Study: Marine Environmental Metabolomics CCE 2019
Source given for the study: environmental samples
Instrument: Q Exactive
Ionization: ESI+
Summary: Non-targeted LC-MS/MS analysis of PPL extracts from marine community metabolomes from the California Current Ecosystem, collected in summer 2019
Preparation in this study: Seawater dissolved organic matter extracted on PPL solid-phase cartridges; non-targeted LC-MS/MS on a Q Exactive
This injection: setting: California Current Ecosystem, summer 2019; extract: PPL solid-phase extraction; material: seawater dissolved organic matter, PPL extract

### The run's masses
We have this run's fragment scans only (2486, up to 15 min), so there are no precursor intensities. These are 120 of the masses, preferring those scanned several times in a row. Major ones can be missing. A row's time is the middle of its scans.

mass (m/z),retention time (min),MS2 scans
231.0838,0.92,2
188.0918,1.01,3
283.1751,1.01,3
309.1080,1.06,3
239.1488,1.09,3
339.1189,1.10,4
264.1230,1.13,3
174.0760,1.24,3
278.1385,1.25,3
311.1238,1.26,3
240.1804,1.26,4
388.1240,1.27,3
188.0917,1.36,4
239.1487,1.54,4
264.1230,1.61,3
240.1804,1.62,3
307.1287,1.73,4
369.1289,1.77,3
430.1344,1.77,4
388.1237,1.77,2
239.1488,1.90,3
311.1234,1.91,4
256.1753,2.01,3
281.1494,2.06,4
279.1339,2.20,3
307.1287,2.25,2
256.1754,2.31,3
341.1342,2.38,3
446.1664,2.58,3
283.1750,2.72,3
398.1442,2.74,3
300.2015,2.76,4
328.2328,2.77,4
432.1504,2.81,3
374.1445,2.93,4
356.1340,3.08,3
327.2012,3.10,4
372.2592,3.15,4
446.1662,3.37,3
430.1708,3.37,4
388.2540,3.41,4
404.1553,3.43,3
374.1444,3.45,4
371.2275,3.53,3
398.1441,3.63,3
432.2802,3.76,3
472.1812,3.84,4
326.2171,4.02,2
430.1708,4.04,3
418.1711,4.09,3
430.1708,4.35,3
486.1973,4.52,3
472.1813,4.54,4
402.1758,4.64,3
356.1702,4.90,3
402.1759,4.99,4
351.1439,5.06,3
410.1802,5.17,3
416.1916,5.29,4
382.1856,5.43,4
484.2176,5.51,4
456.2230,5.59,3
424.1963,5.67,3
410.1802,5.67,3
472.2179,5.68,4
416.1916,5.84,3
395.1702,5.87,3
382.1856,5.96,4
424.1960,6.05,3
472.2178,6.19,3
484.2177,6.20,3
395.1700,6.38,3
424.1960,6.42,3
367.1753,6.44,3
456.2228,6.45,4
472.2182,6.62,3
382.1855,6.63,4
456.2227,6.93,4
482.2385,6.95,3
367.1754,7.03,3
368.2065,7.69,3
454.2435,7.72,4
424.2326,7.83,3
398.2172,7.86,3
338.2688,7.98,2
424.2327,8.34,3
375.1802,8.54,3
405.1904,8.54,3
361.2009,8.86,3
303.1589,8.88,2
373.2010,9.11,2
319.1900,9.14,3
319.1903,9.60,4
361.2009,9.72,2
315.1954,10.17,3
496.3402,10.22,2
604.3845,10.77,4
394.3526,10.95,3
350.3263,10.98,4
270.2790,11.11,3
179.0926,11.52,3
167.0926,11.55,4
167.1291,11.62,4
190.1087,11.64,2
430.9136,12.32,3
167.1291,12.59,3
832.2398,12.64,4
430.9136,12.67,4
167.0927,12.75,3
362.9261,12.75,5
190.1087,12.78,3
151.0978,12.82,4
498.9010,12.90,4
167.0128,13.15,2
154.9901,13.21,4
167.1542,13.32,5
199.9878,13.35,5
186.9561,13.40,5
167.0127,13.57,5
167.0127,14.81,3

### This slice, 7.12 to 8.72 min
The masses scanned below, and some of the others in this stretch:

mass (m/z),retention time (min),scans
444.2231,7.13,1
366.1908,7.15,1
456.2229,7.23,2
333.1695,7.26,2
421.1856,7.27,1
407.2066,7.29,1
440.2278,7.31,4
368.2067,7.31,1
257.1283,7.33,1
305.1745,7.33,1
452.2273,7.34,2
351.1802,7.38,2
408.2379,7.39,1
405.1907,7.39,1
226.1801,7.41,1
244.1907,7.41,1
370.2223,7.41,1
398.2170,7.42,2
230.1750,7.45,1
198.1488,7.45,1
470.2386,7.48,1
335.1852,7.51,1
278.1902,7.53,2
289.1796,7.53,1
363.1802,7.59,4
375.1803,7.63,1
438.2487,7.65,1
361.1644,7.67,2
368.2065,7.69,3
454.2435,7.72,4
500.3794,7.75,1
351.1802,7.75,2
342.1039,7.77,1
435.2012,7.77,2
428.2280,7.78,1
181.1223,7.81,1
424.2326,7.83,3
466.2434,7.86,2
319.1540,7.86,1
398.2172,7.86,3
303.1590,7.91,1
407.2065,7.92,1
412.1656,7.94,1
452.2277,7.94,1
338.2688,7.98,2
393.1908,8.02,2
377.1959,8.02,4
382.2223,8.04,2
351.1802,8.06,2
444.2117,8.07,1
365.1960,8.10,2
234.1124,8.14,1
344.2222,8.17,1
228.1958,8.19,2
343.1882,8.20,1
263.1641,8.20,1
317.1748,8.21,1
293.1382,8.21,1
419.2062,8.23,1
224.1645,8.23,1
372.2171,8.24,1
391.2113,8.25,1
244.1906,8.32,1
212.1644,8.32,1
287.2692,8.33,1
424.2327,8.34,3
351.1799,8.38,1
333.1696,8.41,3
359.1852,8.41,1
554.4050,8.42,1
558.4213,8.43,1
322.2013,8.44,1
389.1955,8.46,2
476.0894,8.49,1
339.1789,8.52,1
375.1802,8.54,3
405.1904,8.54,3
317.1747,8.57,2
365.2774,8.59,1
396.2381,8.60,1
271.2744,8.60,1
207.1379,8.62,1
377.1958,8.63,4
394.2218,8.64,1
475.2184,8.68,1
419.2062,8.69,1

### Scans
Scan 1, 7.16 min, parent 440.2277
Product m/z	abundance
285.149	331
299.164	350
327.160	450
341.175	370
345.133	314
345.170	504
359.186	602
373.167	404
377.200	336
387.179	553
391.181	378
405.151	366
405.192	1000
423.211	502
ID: C22H34NO8+; most likely C22H30O8 as [M+NH4]+. No structure assigned. (p = 0.96).
Peak assignments: 299.164 = C19H23O3+; 327.160 = C20H23O4+; 341.175 = C21H25O4+; 345.170 = C20H25O5+; 359.186 = C21H27O5+; 373.167 = C21H25O6+; 405.192 = C22H29O7+ (loss of H2O + NH3)

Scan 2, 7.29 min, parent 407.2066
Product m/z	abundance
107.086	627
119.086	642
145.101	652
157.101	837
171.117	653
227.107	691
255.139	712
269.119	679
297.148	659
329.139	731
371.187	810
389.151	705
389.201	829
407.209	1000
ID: C22H31O7+; most likely C22H30O7 as [M+H]+. No structure assigned. (p = 0.90).
Peak assignments: 107.086 = C8H11+; 119.086 = C9H11+; 145.101 = C11H13+; 157.101 = C12H13+; 171.117 = C13H15+; 227.107 = C15H15O2+; 255.139 = C17H19O2+; 329.139 = C19H21O5+; 371.187 = C22H27O5+ (loss of 2 H2O); 407.209 = precursor

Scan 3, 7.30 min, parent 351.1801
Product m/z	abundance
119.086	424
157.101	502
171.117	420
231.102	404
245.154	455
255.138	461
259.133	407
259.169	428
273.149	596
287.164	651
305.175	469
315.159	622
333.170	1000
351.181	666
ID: Composition C19H27O6+; not identified further. (p = 1.00).
Peak assignments: 119.086 = C9H11+; 157.101 = C12H13+; 171.117 = C13H15+; 231.102 = C14H15O3+; 245.154 = C16H21O2+; 255.138 = C17H19O2+; 259.169 = C17H23O2+ (loss of C2H4O4); 273.149 = C17H21O3+ (loss of C2H6O3); 287.164 = C18H23O3+ (loss of CH2O2 + H2O); 305.175 = C18H25O4+ (loss of CH2O2); 315.159 = C19H23O4+ (loss of 2 H2O); 333.170 = C19H25O5+ (loss of H2O); 351.181 = precursor

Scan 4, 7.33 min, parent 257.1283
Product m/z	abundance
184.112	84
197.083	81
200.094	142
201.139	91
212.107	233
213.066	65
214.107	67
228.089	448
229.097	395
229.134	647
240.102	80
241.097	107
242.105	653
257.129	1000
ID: Composition C15H17N2O2+; not identified further. (p = 1.00).
Peak assignments: 184.112 = C13H14N+ (loss of C2H3NO2); 200.094 = C12H12N2O+•; 201.139 = C13H17N2+ (loss of C2O2); 212.107 = C14H14NO+ (loss of CH3NO); 213.066 = C12H9N2O2+ (loss of C3H8); 229.097 = C13H13N2O2+ (loss of C2H4); 229.134 = C14H17N2O+ (loss of CO); 240.102 = C15H14NO2+ (loss of NH3); 241.097 = C14H13N2O2+ (loss of CH4); 242.105 = C14H14N2O2+•; 257.129 = precursor

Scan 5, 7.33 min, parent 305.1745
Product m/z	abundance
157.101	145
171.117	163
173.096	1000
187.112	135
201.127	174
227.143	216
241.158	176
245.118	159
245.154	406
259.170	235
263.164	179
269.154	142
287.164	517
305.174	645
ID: Composition C18H25O4+; not identified further. (p = 1.00).
Peak assignments: 157.101 = C12H13+; 171.117 = C13H15+; 187.112 = C13H15O+; 201.127 = C14H17O+; 227.143 = C16H19O+ (loss of C2H6O3); 245.118 = C15H17O3+ (loss of C3H8O); 245.154 = C16H21O2+ (loss of C2H4O2); 259.170 = C17H23O2+ (loss of CH2O2); 263.164 = C16H23O3+ (loss of C2H2O); 269.154 = C18H21O2+ (loss of 2 H2O); 287.164 = C18H23O3+ (loss of H2O); 305.174 = precursor

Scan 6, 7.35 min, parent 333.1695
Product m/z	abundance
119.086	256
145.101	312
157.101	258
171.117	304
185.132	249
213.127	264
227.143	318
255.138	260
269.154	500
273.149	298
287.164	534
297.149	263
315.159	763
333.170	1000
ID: Composition C19H25O5+; not identified further. (p = 1.00).
Peak assignments: 119.086 = C9H11+; 145.101 = C11H13+; 157.101 = C12H13+; 171.117 = C13H15+; 185.132 = C14H17+; 213.127 = C15H17O+; 227.143 = C16H19O+; 255.138 = C17H19O2+ (loss of C2H6O3); 269.154 = C18H21O2+ (loss of CH2O2 + H2O); 273.149 = C17H21O3+ (loss of C2H4O2); 287.164 = C18H23O3+ (loss of CH2O2); 297.149 = C19H21O3+ (loss of 2 H2O); 315.159 = C19H23O4+ (loss of H2O); 333.170 = precursor

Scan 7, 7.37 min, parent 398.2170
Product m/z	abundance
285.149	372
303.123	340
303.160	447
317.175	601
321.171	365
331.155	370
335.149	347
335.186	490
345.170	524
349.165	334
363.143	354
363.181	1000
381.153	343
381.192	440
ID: C20H32NO7+; most likely C20H28O7 as [M+NH4]+. No structure assigned. (p = 0.96).
Peak assignments: 285.149 = C18H21O3+; 303.123 = C17H19O5+; 303.160 = C18H23O4+; 317.175 = C19H25O4+; 321.171 = C18H25O5+ (loss of C2H7NO2); 331.155 = C19H23O5+; 335.186 = C19H27O5+ (loss of CH5NO2); 345.170 = C20H25O5+ (loss of 2 H2O + NH3); 349.165 = C19H25O6+; 363.181 = C20H27O6+ (loss of H2O + NH3); 381.192 = C20H29O7+ (loss of NH3)

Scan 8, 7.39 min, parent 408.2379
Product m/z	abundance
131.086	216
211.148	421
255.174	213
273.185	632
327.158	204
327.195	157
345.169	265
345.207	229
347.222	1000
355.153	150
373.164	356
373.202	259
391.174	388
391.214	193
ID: C22H34NO6+; most likely C22H30O6 as [M+NH4]+. No structure assigned. (p = 0.97).
Peak assignments: 131.086 = C10H11+; 211.148 = C16H19+; 255.174 = C18H23O+; 273.185 = C18H25O2+; 327.195 = C21H27O3+; 345.207 = C21H29O4+ (loss of CH5NO2); 347.222 = C21H31O4+ (loss of CH3NO2); 373.202 = C22H29O5+ (loss of H2O + NH3); 391.214 = C22H31O6+ (loss of NH3)

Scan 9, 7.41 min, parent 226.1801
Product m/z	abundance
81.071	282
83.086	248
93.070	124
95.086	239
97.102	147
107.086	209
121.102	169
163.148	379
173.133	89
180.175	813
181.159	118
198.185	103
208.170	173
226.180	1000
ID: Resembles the [M+H-H2O]+ spectrum of Brassylic acid (O=C(O)CCCCCCCCCCCC(=O)O, m/z 227.1642); the precursor differs by +HN -O. Ion formula C13H24NO2+. Likely change: O replaced by NH (such as acid to amide). The link is tentative.
Peak assignments: 81.071 = C6H9+; 83.086 = C6H11+; 93.070 = C7H9+; 95.086 = C7H11+; 97.102 = C7H13+; 107.086 = C8H11+; 121.102 = C9H13+; 163.148 = C12H19+ (loss of CH5NO2); 173.133 = C13H17+ (loss of 2 H2O + NH3); 180.175 = C12H22N+ (loss of CH2O2); 181.159 = C12H21O+ (loss of CH3NO); 208.170 = C13H22NO+ (loss of H2O); 226.180 = precursor

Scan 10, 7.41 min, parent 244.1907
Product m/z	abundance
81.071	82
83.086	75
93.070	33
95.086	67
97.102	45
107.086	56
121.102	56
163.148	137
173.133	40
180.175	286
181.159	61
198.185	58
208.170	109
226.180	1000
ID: C13H26NO3+; most likely C13H25NO3 as [M+H]+. No structure assigned. (p = 0.99).
Ranked candidates for C13H25NO3 [M+H]+: 13-amino-13-oxotridecanoic acid, NC(=O)CCCCCCCCCCCC(=O)O (in silico), p=0.21; none of these, p=0.79
Peak assignments: 81.071 = C6H9+; 83.086 = C6H11+; 95.086 = C7H11+; 97.102 = C7H13+; 107.086 = C8H11+; 121.102 = C9H13+; 163.148 = C12H19+; 173.133 = C13H17+; 180.175 = C12H22N+ (loss of CH2O2 + H2O); 181.159 = C12H21O+ (loss of CH5NO2); 198.185 = C12H24NO+ (loss of CH2O2); 208.170 = C13H22NO+ (loss of 2 H2O); 226.180 = C13H24NO2+ (loss of H2O)

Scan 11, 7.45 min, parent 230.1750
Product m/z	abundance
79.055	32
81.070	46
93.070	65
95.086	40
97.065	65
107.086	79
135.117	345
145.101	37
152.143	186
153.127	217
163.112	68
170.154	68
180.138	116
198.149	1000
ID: C12H24NO3+; most likely C12H23NO3 as [M+H]+. No structure assigned. (p = 1.00).
Peak assignments: 81.070 = C6H9+; 93.070 = C7H9+; 97.065 = C6H9O+; 107.086 = C8H11+; 135.117 = C10H15+; 152.143 = C10H18N+ (loss of C2H6O3); 153.127 = C10H17O+ (loss of C2H7NO2); 163.112 = C11H15O+; 170.154 = C10H20NO+ (loss of C2H4O2); 180.138 = C11H18NO+; 198.149 = C11H20NO2+ (loss of CH4O)

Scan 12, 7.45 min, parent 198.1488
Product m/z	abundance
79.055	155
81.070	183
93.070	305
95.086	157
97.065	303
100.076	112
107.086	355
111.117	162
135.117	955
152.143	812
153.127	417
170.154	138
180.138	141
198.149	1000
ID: Composition C11H20NO2+; not identified further. (p = 1.00).
Peak assignments: 79.055 = C6H7+; 81.070 = C6H9+; 93.070 = C7H9+; 95.086 = C7H11+; 97.065 = C6H9O+; 100.076 = C5H10NO+ (loss of C6H10O); 107.086 = C8H11+ (loss of C3H9NO2); 111.117 = C8H15+ (loss of C3H5NO2); 135.117 = C10H15+ (loss of CH5NO2); 152.143 = C10H18N+ (loss of CH2O2); 153.127 = C10H17O+ (loss of CH3NO); 170.154 = C10H20NO+ (loss of CO); 180.138 = C11H18NO+ (loss of H2O); 198.149 = precursor

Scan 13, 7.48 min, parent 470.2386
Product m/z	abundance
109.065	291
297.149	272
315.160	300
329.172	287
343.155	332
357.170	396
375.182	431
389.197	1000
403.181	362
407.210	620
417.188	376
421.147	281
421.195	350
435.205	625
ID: C23H36NO9+; most likely C23H32O9 as [M+NH4]+. No structure assigned. (p = 0.93).
Peak assignments: 109.065 = C7H9O+; 343.155 = C20H23O5+; 357.170 = C21H25O5+; 375.182 = C21H27O6+; 389.197 = C22H29O6+

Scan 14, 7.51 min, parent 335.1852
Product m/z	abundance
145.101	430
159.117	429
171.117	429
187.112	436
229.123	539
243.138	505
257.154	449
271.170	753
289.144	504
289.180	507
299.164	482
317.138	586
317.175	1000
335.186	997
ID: Composition C19H27O5+; not identified further. (p = 1.00).
Peak assignments: 145.101 = C11H13+; 159.117 = C12H15+; 171.117 = C13H15+; 187.112 = C13H15O+; 229.123 = C15H17O2+; 243.138 = C16H19O2+ (loss of C3H8O3); 257.154 = C17H21O2+ (loss of C2H6O3); 271.170 = C18H23O2+ (loss of CH2O2 + H2O); 289.144 = C17H21O4+ (loss of C2H6O); 289.180 = C18H25O3+ (loss of CH2O2); 317.175 = C19H25O4+ (loss of H2O); 335.186 = precursor

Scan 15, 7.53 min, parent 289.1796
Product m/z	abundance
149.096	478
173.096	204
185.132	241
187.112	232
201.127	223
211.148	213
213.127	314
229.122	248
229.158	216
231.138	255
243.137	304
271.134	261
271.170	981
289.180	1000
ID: Composition C18H25O3+; not identified further. (p = 1.00).
Peak assignments: 149.096 = C10H13O+; 185.132 = C14H17+; 187.112 = C13H15O+; 201.127 = C14H17O+ (loss of C4H8O2); 211.148 = C16H19+ (loss of C2H6O3); 213.127 = C15H17O+ (loss of C3H8O2); 231.138 = C15H19O2+ (loss of C3H6O); 271.170 = C18H23O2+ (loss of H2O); 289.180 = precursor

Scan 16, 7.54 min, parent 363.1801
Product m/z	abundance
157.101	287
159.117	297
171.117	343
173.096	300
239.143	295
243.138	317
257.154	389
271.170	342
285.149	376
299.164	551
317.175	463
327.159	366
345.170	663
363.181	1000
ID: Composition C20H27O6+; not identified further. (p = 1.00).
Peak assignments: 157.101 = C12H13+; 159.117 = C12H15+; 171.117 = C13H15+; 239.143 = C17H19O+; 243.138 = C16H19O2+; 257.154 = C17H21O2+; 271.170 = C18H23O2+ (loss of C2H4O4); 285.149 = C18H21O3+ (loss of C2H6O3); 299.164 = C19H23O3+ (loss of CH2O2 + H2O); 317.175 = C19H25O4+ (loss of CH2O2); 327.159 = C20H23O4+ (loss of 2 H2O); 345.170 = C20H25O5+ (loss of H2O); 363.181 = precursor

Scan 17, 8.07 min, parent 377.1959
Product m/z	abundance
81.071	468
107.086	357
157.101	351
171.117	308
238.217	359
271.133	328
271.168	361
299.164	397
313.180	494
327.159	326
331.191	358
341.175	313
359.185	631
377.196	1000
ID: C21H29O6+; most likely C21H28O6 as [M+H]+. No structure assigned. (p = 0.89).
Peak assignments: 81.071 = C6H9+; 107.086 = C8H11+; 157.101 = C12H13+; 171.117 = C13H15+; 271.133 = C17H19O3+; 299.164 = C19H23O3+ (loss of C2H6O3); 313.180 = C20H25O3+ (loss of CH2O2 + H2O); 327.159 = C20H23O4+; 331.191 = C20H27O4+ (loss of CH2O2); 359.185 = C21H27O5+ (loss of H2O); 377.196 = precursor

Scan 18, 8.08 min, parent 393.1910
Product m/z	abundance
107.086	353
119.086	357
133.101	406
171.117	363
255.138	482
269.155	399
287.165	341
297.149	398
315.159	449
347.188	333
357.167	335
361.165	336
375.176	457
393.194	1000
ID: Composition C21H29O7+; not identified further. (p = 1.00).
Peak assignments: 107.086 = C8H11+; 119.086 = C9H11+; 133.101 = C10H13+; 171.117 = C13H15+; 255.138 = C17H19O2+; 269.155 = C18H21O2+; 287.165 = C18H23O3+; 297.149 = C19H21O3+; 315.159 = C19H23O4+ (loss of C2H6O3); 361.165 = C20H25O6+ (loss of CH4O); 393.194 = precursor

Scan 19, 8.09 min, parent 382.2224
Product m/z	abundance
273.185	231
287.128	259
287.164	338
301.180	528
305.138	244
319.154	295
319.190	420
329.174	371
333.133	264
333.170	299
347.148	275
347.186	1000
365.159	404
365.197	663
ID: C20H32NO6+; most likely C20H28O6 as [M+NH4]+. No structure assigned. (p = 0.99).
Peak assignments: 273.185 = C18H25O2+; 287.128 = C17H19O4+; 287.164 = C18H23O3+; 301.180 = C19H25O3+; 305.138 = C17H21O5+; 319.154 = C18H23O5+; 333.170 = C19H25O5+; 347.186 = C20H27O5+ (loss of H2O + NH3); 365.197 = C20H29O6+ (loss of NH3)

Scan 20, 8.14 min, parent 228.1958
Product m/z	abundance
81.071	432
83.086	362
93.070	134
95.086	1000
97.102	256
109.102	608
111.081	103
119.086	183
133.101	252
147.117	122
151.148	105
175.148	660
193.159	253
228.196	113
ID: Composition C13H26NO2+; not identified further. (p = 1.00). Likely class: Fatty Acyls.
Peak assignments: 81.071 = C6H9+; 83.086 = C6H11+; 93.070 = C7H9+; 95.086 = C7H11+; 97.102 = C7H13+; 109.102 = C8H13+; 111.081 = C7H11O+; 119.086 = C9H11+; 133.101 = C10H13+; 147.117 = C11H15+; 151.148 = C11H19+ (loss of C2H7NO2); 175.148 = C13H19+ (loss of 2 H2O + NH3); 193.159 = C13H21O+ (loss of H2O + NH3); 228.196 = precursor

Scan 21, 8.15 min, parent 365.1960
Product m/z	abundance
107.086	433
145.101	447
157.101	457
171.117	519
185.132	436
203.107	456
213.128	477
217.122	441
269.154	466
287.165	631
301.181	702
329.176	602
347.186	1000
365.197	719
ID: Composition C20H29O6+; not identified further. (p = 1.00).
Peak assignments: 107.086 = C8H11+; 145.101 = C11H13+; 157.101 = C12H13+; 171.117 = C13H15+; 185.132 = C14H17+; 203.107 = C13H15O2+; 213.128 = C15H17O+; 217.122 = C14H17O2+; 269.154 = C18H21O2+; 287.165 = C18H23O3+ (loss of C2H6O3); 301.181 = C19H25O3+ (loss of CH2O2 + H2O); 329.176 = C20H25O4+ (loss of 2 H2O); 347.186 = C20H27O5+ (loss of H2O); 365.197 = precursor

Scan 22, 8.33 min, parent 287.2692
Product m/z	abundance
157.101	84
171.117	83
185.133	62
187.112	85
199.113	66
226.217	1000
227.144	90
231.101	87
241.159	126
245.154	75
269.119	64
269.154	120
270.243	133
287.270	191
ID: Tentative composition C16H35N2O2+. The call may need more than this one scan. (p = 0.56).
Ranked candidates for C16H34N2O2 [M+H]+: N-[2-(2-hydroxyethylamino)ethyl]dodecanamide, CCCCCCCCCCCC(=O)NCCNCCO, p=0.25; none of these, p=0.75
Peak assignments: 226.217 = C14H28NO+ (loss of C2H7NO); 270.243 = C16H32NO2+ (loss of NH3); 287.270 = precursor

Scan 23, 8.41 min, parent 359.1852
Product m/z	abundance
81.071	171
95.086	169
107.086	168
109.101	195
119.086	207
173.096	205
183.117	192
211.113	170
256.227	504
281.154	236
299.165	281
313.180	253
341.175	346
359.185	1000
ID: Composition C21H27O5+; not identified further. (p = 1.00).
Peak assignments: 81.071 = C6H9+; 95.086 = C7H11+; 107.086 = C8H11+; 109.101 = C8H13+; 119.086 = C9H11+; 183.117 = C14H15+; 211.113 = C15H15O+; 281.154 = C19H21O2+ (loss of C2H6O3); 299.165 = C19H23O3+ (loss of C2H4O2); 313.180 = C20H25O3+ (loss of CH2O2); 341.175 = C21H25O4+ (loss of H2O); 359.185 = precursor

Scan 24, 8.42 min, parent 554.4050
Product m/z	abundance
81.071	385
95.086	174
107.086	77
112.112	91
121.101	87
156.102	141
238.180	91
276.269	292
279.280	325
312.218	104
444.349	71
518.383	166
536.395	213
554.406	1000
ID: Tentative composition C31H56NO7+. (p = 0.61).
Peak assignments: 81.071 = C6H9+; 95.086 = C7H11+; 107.086 = C8H11+; 112.112 = C7H14N+; 121.101 = C9H13+; 156.102 = C8H14NO2+; 238.180 = C14H24NO2+; 276.269 = C19H34N+; 312.218 = C17H30NO4+; 444.349 = C28H46NO3+; 536.395 = C31H54NO6+ (loss of H2O); 554.406 = precursor

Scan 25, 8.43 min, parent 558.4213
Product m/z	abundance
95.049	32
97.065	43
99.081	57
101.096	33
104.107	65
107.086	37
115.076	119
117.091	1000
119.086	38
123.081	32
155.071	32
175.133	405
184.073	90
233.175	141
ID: [M+NH4]+ of C27H56O10; best candidate, uncertain: PPG (9), CC(O)COC(C)COC(C)COC(C)COC(C)COC(C)COC(C)COC(C)COC(C)CO. (p = 0.64).
Ranked candidates for C27H56O10 [M+NH4]+: PPG (9), CC(O)COC(C)COC(C)COC(C)COC(C)COC(C)COC(C)COC(C)COC(C)CO, p=0.64; none of these, p=0.36
Peak assignments: 97.065 = C6H9O+; 99.081 = C6H11O+; 115.076 = C6H11O2+; 117.091 = C6H13O2+; 175.133 = C9H19O3+; 233.175 = C12H25O4+

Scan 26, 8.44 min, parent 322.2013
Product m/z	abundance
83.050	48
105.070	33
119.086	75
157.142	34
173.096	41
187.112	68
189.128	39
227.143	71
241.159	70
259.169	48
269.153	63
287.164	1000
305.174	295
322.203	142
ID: C18H28NO4+; most likely C18H24O4 as [M+NH4]+. No structure assigned.

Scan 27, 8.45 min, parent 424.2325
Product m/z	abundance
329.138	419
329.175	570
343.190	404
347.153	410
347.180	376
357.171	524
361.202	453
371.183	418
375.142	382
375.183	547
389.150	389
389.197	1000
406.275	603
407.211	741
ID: Composition C22H34NO7+; not identified further. This scan alone may not settle the call.

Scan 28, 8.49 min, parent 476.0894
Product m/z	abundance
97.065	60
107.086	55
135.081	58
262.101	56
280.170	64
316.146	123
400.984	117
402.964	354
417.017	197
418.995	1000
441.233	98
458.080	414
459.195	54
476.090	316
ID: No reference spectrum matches. No formula scored well. Neutral losses: H2O to 458.080, C3H9N to 417.017. Small ions: 135.081 C9H11O+, 107.086 C8H11+, 97.065 C6H9O+.

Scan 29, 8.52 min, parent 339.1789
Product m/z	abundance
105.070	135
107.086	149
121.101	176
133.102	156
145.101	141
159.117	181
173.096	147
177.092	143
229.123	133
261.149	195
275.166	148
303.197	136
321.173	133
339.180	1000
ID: Tentative composition C18H27O6+. (p = 0.75).
Peak assignments: 105.070 = C8H9+; 107.086 = C8H11+; 121.101 = C9H13+; 133.102 = C10H13+; 145.101 = C11H13+; 159.117 = C12H15+; 177.092 = C11H13O2+; 229.123 = C15H17O2+; 261.149 = C16H21O3+ (loss of C2H6O3); 275.166 = C17H23O3+ (loss of CH2O2 + H2O); 339.180 = precursor

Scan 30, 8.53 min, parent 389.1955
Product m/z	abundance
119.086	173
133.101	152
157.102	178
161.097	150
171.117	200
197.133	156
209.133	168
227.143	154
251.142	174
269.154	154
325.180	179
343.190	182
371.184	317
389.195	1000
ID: Composition C22H29O6+; not identified further. (p = 1.00).
Peak assignments: 119.086 = C9H11+; 133.101 = C10H13+; 157.102 = C12H13+; 161.097 = C11H13O+; 171.117 = C13H15+; 197.133 = C15H17+; 209.133 = C16H17+; 227.143 = C16H19O+; 269.154 = C18H21O2+; 389.195 = precursor

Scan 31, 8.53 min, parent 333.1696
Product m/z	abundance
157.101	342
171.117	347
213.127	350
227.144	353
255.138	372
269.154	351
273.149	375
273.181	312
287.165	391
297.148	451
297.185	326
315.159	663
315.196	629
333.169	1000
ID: Composition C19H25O5+; not identified further. (p = 1.00).
Peak assignments: 157.101 = C12H13+; 171.117 = C13H15+; 213.127 = C15H17O+; 227.144 = C16H19O+; 255.138 = C17H19O2+ (loss of C2H6O3); 269.154 = C18H21O2+ (loss of CH2O2 + H2O); 273.149 = C17H21O3+ (loss of C2H4O2); 287.165 = C18H23O3+ (loss of CH2O2); 333.169 = precursor

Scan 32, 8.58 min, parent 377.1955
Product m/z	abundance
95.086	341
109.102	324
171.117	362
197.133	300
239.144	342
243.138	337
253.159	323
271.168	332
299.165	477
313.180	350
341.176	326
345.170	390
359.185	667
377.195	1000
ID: C21H29O6+; most likely C21H28O6 as [M+H]+. No structure assigned. (p = 0.84).
Ranked candidates for C21H28O6 [M+H]+: picrasin B, COC1=C(C)C2CC(=O)OC3CC4C(C)CC(O)C(=O)C4(C)C(C1=O)C32C, p=0.21; COC1CC(C)C2CC3OC(=O)CC4C(C)=C(O)C(=O)C(C2(C)C1=O)C34C (in silico), p=0.06; none of these, p=0.73
Peak assignments: 95.086 = C7H11+; 109.102 = C8H13+; 171.117 = C13H15+; 197.133 = C15H17+; 239.144 = C17H19O+; 253.159 = C18H21O+; 299.165 = C19H23O3+ (loss of C2H6O3); 313.180 = C20H25O3+ (loss of CH2O2 + H2O); 341.176 = C21H25O4+ (loss of 2 H2O); 345.170 = C20H25O5+ (loss of CH4O); 377.195 = precursor

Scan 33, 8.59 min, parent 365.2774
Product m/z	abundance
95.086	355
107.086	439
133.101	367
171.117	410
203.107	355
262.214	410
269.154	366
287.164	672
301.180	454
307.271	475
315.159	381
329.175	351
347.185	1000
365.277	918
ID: Tentative composition C19H38N2NaO3+. This scan alone may not settle the call.

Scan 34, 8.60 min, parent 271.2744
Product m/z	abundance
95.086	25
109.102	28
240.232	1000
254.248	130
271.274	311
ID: [M+H]+ of C16H34N2O; a weak lead is N-[3-(methylamino)propyl]dodecanamide, CCCCCCCCCCCC(=O)NCCCNC or something close to it. (p = 0.67).
Peak assignments: 240.232 = C15H30NO+ (loss of CH5N); 254.248 = C16H32NO+ (loss of NH3); 271.274 = precursor

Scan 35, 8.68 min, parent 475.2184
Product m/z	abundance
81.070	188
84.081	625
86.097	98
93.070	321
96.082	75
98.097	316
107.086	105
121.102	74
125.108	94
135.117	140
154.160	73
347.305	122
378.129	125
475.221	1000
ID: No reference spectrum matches. Tentative formulas, best first: C23H31N4O7+, score 0.17. Small ions: 154.160 C10H20N+, 135.117 C10H15+, 125.108 C7H13N2+, 121.102 C9H13+, 107.086 C8H11+, 98.097 C6H12N+, 96.082 C6H10N+, 93.070 C7H9+, 86.097 C5H12N+, 84.081 C5H10N+, 81.070 C6H9+.

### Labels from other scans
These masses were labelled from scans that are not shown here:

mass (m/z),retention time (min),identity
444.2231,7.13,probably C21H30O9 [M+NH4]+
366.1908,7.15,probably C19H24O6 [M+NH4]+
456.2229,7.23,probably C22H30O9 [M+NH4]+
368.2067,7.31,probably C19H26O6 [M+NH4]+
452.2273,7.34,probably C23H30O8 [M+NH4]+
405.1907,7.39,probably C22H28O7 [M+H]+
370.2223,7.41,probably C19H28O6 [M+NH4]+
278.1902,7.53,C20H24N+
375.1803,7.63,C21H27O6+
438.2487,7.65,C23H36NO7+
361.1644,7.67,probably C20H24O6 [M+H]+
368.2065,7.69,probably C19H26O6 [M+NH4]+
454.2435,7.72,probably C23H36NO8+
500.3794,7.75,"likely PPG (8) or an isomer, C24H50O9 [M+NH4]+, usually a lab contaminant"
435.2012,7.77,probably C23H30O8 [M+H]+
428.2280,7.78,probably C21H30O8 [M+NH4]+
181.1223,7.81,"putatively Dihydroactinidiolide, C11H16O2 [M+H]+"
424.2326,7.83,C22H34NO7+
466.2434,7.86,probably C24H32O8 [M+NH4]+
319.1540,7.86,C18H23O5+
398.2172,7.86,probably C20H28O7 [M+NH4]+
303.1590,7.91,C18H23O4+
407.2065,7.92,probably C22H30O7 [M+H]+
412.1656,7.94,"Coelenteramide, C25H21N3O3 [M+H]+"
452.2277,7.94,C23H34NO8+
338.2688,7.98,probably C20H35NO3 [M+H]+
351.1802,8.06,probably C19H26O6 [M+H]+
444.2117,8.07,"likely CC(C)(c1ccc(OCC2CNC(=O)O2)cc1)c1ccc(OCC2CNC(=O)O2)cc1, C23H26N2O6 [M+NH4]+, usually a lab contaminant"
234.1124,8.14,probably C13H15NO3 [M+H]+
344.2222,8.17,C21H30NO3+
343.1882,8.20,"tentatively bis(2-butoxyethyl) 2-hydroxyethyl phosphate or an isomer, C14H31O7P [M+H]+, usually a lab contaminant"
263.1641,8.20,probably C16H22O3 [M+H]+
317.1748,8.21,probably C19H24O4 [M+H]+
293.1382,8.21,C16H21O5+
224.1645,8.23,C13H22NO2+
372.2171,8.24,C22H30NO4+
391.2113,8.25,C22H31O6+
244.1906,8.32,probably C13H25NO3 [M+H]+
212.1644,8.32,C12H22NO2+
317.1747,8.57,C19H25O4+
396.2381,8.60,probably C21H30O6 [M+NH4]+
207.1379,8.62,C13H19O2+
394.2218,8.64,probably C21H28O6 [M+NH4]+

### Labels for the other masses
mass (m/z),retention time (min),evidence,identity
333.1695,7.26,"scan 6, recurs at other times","C19H25O5+ (perhaps background, or a peak's tail)"
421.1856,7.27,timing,probably [M+H-H2O]+ of the molecule that gives 456.2229 (C22H30O9)
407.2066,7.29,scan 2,probably C22H30O7 [M+H]+
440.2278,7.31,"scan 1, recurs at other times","probably C22H30O8 [M+NH4]+ (perhaps background, or a peak's tail)"
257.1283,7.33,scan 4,C15H17N2O2+
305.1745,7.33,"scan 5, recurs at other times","C18H25O4+ (perhaps background, or a peak's tail)"
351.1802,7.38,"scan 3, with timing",probably [M+H]+ of the molecule that gives 368.2067 (C19H26O6)
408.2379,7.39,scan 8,probably C22H30O6 [M+NH4]+
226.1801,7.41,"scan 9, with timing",probably [M+H-H2O]+ of the molecule that gives 244.1907 (C13H25NO3)
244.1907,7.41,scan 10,probably C13H25NO3 [M+H]+
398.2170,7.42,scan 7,probably C20H28O7 [M+NH4]+
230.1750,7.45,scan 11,probably C12H23NO3 [M+H]+
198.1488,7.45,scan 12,C11H20NO2+
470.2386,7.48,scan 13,probably C23H32O9 [M+NH4]+
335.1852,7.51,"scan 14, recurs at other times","C19H27O5+ (perhaps background, or a peak's tail)"
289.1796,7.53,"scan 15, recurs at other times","C18H25O3+ (perhaps background, or a peak's tail)"
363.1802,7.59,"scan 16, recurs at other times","C20H27O6+ (perhaps background, or a peak's tail)"
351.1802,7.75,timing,probably [M+H]+ of the molecule that gives 368.2065 (C19H26O6)
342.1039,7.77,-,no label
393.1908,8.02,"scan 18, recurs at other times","C21H29O7+ (perhaps background, or a peak's tail)"
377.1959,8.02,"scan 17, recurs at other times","probably C21H28O6 [M+H]+ (perhaps background, or a peak's tail)"
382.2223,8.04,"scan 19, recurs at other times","probably C20H28O6 [M+NH4]+ (perhaps background, or a peak's tail)"
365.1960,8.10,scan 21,C20H29O6+
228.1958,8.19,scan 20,C13H26NO2+
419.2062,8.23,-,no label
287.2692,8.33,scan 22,tentatively C16H35N2O2+
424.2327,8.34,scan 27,probably C22H34NO7+
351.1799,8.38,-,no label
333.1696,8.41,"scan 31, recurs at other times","C19H25O5+ (perhaps background, or a peak's tail)"
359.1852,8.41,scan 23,C21H27O5+
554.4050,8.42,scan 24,tentatively C31H56NO7+
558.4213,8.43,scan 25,"tentatively PPG (9), C27H56O10 [M+NH4]+, usually a lab contaminant"
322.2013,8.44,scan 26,probably C18H24O4 [M+NH4]+
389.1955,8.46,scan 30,C22H29O6+
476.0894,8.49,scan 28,no label
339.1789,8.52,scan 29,tentatively C18H27O6+
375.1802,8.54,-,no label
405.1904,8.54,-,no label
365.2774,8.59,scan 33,tentatively C19H38N2NaO3+
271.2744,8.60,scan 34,"tentatively N-[3-(methylamino)propyl]dodecanamide or an isomer, C16H34N2O [M+H]+, usually a lab contaminant"
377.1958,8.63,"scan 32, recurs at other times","probably C21H28O6 [M+H]+ (perhaps background, or a peak's tail)"
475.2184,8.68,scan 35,no label
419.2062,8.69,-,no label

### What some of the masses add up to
- At 7.23 min, 2 masses probably come from one molecule, C22H30O9: 456.2229 [M+NH4]+ and 421.1856 [M+H-H2O]+.
- At 7.31 min, 2 masses probably come from one molecule, C19H26O6: 368.2067 [M+NH4]+ and 351.1802 [M+H]+.
- At 7.41 min, 2 masses probably come from one molecule, C13H25NO3: 244.1907 [M+H]+ and 226.1801 [M+H-H2O]+.
- At 7.69 min, 2 masses probably come from one molecule, C19H26O6: 368.2065 [M+NH4]+ and 351.1802 [M+H]+.